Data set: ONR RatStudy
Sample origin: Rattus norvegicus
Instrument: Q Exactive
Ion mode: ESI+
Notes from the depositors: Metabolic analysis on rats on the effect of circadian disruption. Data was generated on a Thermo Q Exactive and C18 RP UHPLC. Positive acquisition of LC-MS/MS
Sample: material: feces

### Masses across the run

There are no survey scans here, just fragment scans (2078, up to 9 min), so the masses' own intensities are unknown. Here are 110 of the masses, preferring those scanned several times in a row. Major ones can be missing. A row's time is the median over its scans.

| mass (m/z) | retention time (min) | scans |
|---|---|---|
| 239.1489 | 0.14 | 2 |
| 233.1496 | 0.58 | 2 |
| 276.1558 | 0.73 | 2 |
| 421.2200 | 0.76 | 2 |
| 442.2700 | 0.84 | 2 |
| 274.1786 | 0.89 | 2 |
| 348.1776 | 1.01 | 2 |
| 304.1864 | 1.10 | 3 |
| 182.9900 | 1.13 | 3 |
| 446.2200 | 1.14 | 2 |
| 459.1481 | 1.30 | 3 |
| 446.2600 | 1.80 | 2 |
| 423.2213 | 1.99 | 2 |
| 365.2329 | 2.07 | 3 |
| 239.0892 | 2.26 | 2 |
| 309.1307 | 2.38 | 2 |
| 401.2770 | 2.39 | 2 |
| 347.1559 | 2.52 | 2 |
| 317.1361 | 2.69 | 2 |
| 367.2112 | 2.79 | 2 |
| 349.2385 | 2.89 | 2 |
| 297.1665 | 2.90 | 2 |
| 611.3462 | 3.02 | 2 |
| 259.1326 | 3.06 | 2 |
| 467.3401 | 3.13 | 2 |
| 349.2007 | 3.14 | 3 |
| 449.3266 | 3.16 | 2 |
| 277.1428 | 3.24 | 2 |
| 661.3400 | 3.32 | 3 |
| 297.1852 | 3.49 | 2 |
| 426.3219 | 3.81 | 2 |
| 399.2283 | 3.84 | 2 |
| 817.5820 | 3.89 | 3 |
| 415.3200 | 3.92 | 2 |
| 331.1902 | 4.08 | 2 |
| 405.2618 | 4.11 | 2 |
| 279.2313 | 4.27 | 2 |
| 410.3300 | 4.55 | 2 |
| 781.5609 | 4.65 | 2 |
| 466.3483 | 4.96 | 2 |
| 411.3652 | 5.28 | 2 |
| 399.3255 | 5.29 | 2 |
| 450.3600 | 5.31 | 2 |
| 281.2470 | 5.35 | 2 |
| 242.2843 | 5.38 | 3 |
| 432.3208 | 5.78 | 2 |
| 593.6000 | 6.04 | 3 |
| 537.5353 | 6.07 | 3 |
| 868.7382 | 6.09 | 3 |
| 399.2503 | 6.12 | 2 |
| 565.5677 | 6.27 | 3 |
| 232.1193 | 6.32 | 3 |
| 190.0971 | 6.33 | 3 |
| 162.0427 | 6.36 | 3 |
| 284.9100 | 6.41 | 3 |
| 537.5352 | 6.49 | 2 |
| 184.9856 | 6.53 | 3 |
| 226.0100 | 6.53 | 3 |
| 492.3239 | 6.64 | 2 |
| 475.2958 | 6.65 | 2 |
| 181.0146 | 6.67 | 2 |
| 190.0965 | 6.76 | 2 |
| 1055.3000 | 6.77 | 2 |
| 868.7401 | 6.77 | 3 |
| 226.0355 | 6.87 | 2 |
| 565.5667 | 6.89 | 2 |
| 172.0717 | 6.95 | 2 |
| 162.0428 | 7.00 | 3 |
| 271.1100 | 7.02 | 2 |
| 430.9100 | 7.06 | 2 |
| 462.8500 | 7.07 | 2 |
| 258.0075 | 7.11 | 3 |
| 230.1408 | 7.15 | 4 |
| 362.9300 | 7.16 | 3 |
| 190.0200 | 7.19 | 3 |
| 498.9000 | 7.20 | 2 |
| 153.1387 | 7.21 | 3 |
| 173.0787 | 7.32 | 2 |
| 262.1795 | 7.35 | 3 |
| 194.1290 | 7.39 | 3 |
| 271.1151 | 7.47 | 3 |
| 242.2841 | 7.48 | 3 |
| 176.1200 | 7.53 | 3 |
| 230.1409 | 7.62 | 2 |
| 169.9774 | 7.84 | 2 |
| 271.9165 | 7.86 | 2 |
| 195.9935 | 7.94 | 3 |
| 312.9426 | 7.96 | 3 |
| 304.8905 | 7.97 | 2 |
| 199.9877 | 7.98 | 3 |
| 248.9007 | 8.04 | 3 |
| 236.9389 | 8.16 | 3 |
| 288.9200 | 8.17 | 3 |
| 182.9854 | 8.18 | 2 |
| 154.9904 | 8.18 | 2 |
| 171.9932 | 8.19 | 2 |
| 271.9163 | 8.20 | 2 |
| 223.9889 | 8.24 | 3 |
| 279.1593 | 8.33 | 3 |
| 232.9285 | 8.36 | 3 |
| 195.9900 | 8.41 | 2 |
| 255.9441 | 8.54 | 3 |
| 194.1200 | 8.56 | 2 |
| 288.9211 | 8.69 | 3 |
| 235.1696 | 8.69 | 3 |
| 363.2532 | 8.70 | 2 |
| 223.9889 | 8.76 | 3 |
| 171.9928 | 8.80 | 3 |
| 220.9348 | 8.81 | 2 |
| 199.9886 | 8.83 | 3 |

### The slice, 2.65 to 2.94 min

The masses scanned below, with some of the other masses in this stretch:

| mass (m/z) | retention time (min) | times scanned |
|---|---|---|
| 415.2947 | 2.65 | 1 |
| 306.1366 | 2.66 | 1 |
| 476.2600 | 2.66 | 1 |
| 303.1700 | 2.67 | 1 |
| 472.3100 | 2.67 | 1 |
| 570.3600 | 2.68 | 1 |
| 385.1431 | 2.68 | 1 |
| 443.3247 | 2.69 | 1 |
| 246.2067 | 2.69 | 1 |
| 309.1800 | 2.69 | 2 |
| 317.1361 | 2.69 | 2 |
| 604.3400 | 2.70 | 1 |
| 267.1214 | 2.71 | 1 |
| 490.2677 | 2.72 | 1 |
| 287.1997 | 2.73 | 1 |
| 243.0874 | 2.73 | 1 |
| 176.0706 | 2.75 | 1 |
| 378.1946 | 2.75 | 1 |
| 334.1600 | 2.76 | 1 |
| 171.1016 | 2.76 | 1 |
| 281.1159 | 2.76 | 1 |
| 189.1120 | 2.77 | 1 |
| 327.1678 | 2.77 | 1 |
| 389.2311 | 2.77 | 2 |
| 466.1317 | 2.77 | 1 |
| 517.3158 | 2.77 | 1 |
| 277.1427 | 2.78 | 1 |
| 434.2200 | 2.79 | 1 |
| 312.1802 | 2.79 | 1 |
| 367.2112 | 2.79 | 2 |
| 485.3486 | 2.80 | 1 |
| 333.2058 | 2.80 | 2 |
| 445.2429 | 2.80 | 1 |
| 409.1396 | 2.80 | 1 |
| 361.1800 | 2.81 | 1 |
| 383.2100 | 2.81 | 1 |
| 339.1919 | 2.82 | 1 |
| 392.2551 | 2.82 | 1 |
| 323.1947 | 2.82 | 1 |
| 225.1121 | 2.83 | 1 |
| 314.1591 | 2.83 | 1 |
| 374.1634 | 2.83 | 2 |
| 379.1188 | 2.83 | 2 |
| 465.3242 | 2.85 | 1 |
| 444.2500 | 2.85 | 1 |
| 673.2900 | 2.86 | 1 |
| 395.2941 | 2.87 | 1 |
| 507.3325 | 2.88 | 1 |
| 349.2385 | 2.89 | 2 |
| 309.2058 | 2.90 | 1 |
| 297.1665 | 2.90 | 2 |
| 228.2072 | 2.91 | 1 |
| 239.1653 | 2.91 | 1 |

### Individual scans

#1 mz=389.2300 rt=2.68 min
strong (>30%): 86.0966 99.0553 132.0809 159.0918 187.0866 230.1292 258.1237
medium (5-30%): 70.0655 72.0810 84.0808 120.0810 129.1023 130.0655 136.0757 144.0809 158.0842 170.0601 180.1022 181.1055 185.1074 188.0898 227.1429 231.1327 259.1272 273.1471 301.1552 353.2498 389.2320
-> Fragments with one fitting formula: 159.0918 C10H11N2+, 132.0809 C9H10N+, 99.0553 C4H7N2O+, 86.0966 C5H12N+, 70.0655 C4H8N+. No confident formula. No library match.

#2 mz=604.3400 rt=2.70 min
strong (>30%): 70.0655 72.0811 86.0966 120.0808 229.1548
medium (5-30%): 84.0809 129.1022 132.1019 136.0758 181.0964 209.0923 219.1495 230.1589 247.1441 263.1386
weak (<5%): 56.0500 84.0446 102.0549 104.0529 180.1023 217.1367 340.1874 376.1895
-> Fragments with one fitting formula: 120.0808 C8H10N+, 86.0966 C5H12N+, 84.0809 C5H10N+, 72.0811 C4H10N+, 70.0655 C4H8N+. No confident formula. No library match.

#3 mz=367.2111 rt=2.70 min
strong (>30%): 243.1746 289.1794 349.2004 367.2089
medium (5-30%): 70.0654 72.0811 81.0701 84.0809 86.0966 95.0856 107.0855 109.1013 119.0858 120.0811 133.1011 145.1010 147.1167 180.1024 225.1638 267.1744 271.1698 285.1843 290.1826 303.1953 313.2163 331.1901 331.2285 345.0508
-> Losses from the precursor: H2O to 349.2004, 2 H2O to 331.1901, CH2O2 + H2O to 303.1953. Fragments with one fitting formula: 120.0811 C8H10N+, 95.0856 C7H11+, 86.0966 C5H12N+, 72.0811 C4H10N+, 70.0654 C4H8N+. No confident formula. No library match.

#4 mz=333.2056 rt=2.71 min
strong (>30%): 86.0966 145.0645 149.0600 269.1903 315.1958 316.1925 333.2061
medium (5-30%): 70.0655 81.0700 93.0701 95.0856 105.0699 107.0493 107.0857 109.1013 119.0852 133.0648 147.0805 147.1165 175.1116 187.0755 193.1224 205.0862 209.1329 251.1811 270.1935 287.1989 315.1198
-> Losses from the precursor: H2O to 315.1958, CH2O2 to 287.1989, CH2O2 + H2O to 269.1903. Fragments with one fitting formula: 147.1165 C11H15+, 105.0699 C8H9+, 95.0856 C7H11+, 86.0966 C5H12N+, 70.0655 C4H8N+. No confident formula. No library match.

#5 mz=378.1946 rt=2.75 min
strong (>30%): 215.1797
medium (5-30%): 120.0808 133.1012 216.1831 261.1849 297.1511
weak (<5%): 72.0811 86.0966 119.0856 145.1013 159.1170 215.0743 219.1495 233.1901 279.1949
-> Fragments with one fitting formula: 133.1012 C10H13+, 120.0808 C8H10N+. Formula candidates: C20H29ClN3O2+ 0.21. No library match.

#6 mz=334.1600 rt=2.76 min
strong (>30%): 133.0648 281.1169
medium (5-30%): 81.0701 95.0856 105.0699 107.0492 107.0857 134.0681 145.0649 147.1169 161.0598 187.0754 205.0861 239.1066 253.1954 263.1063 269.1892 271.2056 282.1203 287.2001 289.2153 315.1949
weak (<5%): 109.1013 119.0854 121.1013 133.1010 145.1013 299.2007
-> Likely metal adduct ion.

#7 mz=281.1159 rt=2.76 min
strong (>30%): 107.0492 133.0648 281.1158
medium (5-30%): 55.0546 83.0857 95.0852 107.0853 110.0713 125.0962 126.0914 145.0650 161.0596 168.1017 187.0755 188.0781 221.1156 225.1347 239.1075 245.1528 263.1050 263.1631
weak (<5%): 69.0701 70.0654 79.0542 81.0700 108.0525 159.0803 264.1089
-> Losses from the precursor: H2O to 263.1050. Ion C18H17O3+, likely [M+H]+ of C18H16O3; structure open. A better scan would help confirm this.
Chance of each structure: 0.06 CC1c2cc(C=CC=O)ccc2OC1c1ccc(O)cc1 as [M+H]+; 0.04 Enterolactone, O=C1OCC(Cc2cccc(O)c2)C1Cc1cccc(O)c1 as [M+H-H2O]+; 0.90 none of these

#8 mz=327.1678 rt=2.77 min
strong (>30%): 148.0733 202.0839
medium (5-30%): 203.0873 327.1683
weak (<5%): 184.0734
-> Fragment formulas: 202.0839 C10H13NNaO2+, 148.0733 C7H11NNaO+. Tentative composition C17H24N2NaO3+.

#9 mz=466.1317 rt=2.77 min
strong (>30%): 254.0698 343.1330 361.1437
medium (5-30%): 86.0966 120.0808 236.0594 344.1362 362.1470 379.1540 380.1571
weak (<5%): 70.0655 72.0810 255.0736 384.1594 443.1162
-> Fragments with one fitting formula: 120.0808 C8H10N+, 86.0966 C5H12N+. No confident formula. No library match.

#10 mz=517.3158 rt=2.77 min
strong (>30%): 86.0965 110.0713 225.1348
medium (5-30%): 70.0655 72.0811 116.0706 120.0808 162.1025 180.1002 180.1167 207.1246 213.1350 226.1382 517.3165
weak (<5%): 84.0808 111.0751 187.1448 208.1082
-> Fragments with one fitting formula: 120.0808 C8H10N+, 116.0706 C5H10NO2+, 86.0965 C5H12N+, 72.0811 C4H10N+, 70.0655 C4H8N+. No confident formula. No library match.

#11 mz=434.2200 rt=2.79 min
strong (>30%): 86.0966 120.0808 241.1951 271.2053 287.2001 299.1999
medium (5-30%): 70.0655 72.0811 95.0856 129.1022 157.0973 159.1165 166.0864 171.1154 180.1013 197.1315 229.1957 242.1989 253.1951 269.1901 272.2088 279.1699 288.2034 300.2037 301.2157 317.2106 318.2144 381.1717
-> Fragments with one fitting formula: 159.1165 C12H15+, 120.0808 C8H10N+, 86.0966 C5H12N+, 72.0811 C4H10N+, 70.0655 C4H8N+. No confident formula. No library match.

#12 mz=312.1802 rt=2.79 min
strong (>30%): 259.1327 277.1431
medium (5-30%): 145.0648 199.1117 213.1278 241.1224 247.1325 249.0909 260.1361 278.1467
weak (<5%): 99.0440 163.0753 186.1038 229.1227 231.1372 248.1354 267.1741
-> Losses from the precursor: H2O + NH3 to 277.1431. Fragment formulas: 277.1431 C16H21O4+, 259.1327 C16H19O3+, 247.1325 C15H19O3+, 199.1117 C14H15O+. Tentative composition C16H26NO5+.

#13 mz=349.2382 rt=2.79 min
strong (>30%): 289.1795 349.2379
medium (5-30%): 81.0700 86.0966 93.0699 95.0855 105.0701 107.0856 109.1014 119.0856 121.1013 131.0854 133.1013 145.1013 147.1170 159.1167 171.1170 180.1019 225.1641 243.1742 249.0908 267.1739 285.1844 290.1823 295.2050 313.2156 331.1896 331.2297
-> Losses from the precursor: 2 H2O to 313.2156, 3 H2O to 295.2050. Fragments with one fitting formula: 147.1170 C11H15+, 133.1013 C10H13+, 107.0856 C8H11+, 95.0855 C7H11+, 81.0700 C6H9+. No confident formula. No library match.

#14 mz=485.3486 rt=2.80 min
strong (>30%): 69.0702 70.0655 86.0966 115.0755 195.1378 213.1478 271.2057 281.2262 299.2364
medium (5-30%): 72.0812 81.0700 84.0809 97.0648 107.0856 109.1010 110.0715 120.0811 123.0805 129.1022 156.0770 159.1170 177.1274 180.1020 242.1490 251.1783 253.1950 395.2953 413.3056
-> Fragments with one fitting formula: 159.1170 C12H15+, 86.0966 C5H12N+, 72.0812 C4H10N+, 70.0655 C4H8N+, 69.0702 C5H9+. No confident formula. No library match.

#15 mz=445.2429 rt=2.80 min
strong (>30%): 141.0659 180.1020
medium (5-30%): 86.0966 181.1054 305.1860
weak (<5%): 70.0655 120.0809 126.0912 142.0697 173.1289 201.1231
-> Fragments with one fitting formula: 141.0659 C6H9N2O2+, 86.0966 C5H12N+. No confident formula. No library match.

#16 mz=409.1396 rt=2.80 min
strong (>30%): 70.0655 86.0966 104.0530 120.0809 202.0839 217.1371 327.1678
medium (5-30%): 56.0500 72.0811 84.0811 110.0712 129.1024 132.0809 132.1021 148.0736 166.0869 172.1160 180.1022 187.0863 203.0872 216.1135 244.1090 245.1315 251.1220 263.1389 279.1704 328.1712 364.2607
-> Fragments with one fitting formula: 132.0809 C9H10N+, 120.0809 C8H10N+, 86.0966 C5H12N+, 72.0811 C4H10N+, 70.0655 C4H8N+. No confident formula. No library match.

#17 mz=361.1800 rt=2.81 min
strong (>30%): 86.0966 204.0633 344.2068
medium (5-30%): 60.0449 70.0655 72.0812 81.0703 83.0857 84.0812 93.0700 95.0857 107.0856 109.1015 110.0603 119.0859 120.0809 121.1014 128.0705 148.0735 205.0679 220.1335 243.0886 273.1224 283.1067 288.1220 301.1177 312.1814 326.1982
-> Fragments with one fitting formula: 86.0966 C5H12N+, 84.0812 C5H10N+, 81.0703 C6H9+, 72.0812 C4H10N+, 70.0655 C4H8N+. No confident formula. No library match.

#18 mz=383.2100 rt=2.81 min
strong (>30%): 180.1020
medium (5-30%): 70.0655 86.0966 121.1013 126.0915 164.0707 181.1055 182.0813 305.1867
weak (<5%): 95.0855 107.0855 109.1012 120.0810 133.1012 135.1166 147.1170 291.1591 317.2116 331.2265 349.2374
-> Fragments with one fitting formula: 121.1013 C9H13+, 86.0966 C5H12N+, 70.0655 C4H8N+. No confident formula. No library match.

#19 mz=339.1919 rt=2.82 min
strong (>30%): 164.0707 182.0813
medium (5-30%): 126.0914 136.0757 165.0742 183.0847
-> Tentative composition C20H28NaO3+. Another ion of the same compound would help confirm this. Much of the strong signal is not assigned to this ion.

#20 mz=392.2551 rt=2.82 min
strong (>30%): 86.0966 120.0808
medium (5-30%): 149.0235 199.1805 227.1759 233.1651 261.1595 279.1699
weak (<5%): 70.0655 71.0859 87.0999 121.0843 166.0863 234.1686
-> Assigned product ions: 120.0808 C8H10N+, 86.0966 C5H12N+. Ion C21H34N3O4+, likely [M+H]+ of C21H33N3O4; structure open. Likely class: Polypeptides.
Chance of each structure for C21H33N3O4 [M+H]+: 0.14 Leu-Leu-Phe, CC(C)CC(N)C(=O)NC(CC(C)C)C(=O)NC(Cc1ccccc1)C(=O)O; 0.05 Ile-Leu-Phe, CCC(C)C(N)C(=O)NC(CC(C)C)C(=O)NC(Cc1ccccc1)C(=O)O; 0.04 Ile-Ile-Phe, CCC(C)C(N)C(=O)NC(C(=O)NC(Cc1ccccc1)C(=O)O)C(C)CC; 0.03 Leu-Ile-Phe, CCC(C)C(NC(=O)C(N)CC(C)C)C(=O)NC(Cc1ccccc1)C(=O)O; 0.74 none of these

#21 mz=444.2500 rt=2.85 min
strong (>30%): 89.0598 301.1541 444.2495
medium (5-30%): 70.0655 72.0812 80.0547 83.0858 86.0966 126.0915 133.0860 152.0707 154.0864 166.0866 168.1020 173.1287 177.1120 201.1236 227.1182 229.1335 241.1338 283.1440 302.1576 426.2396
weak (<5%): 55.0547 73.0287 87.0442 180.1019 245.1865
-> Ion formula C24H34N3O5+; adduct and structure open.

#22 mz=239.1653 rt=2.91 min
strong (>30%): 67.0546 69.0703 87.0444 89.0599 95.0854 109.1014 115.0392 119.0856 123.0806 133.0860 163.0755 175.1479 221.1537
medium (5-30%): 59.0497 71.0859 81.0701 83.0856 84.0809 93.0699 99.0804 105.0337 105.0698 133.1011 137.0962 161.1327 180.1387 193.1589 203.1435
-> Losses from the precursor: H2O to 221.1537, 2 H2O to 203.1435, CH2O2 to 193.1589. Fragments with one fitting formula: 119.0856 C9H11+, 95.0854 C7H11+, 89.0599 C4H9O2+, 87.0444 C4H7O2+, 67.0546 C5H7+. No confident formula. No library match.

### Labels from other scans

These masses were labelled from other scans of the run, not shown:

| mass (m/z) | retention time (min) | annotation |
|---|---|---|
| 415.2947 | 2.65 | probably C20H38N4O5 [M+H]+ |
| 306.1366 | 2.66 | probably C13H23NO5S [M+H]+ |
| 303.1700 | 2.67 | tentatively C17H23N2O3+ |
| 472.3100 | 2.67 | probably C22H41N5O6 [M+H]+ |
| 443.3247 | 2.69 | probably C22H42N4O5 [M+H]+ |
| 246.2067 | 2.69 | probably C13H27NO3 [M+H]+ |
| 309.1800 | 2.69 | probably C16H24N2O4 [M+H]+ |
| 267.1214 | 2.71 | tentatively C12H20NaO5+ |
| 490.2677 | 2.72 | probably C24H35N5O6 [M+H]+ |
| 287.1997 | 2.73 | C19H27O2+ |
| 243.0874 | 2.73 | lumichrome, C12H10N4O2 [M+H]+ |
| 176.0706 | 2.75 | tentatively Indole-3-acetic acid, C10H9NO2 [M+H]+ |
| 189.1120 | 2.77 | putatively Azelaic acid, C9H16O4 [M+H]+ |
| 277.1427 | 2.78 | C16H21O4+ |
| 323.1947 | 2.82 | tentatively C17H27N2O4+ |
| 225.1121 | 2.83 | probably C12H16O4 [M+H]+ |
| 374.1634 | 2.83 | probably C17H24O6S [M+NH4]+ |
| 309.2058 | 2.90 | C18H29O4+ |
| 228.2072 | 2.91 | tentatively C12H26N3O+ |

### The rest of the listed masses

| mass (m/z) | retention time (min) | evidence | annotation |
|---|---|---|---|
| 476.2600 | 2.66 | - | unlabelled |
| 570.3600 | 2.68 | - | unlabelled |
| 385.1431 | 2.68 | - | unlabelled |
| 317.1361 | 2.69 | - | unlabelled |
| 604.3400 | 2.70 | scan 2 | unlabelled |
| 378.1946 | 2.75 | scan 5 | unlabelled |
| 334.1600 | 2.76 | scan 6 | probably a metal adduct ion |
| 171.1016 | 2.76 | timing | probably [M+H-H2O]+ of the molecule that gives 189.1120 (putatively Azelaic acid) |
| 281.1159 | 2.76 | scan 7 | probably C18H16O3 [M+H]+ |
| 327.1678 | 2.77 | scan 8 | tentatively C17H24N2NaO3+ |
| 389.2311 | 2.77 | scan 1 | unlabelled |
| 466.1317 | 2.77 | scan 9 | unlabelled |
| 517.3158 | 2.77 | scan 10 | unlabelled |
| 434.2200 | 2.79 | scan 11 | unlabelled |
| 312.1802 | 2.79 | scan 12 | tentatively C16H26NO5+ |
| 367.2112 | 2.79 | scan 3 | unlabelled |
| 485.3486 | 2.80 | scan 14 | unlabelled |
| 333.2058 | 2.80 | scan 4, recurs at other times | unlabelled (perhaps background, or a peak's tail) |
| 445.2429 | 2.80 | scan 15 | unlabelled |
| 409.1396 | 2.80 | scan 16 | unlabelled |
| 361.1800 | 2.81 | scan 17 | unlabelled |
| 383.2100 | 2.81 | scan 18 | unlabelled |
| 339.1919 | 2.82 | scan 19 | tentatively C20H28NaO3+ (the spectrum may be mixed) |
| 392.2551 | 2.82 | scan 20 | probably C21H33N3O4 [M+H]+ |
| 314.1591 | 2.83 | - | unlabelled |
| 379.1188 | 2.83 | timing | probably [M+Na]+ of the molecule that gives 374.1634 (C17H24O6S) |
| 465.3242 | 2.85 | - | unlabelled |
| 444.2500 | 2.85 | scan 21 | C24H34N3O5+ |
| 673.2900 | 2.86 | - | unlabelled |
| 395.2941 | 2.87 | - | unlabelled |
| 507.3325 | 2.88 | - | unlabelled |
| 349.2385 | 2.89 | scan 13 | unlabelled |
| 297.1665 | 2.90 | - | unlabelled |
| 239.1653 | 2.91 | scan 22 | unlabelled |

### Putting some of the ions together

- At 2.77 min, 2 masses probably come from one molecule, putatively Azelaic acid (C9H16O4): 189.1120 [M+H]+ and 171.1016 [M+H-H2O]+.
- At 2.83 min, 2 masses probably come from one molecule, C17H24O6S: 374.1634 [M+NH4]+ and 379.1188 [M+Na]+.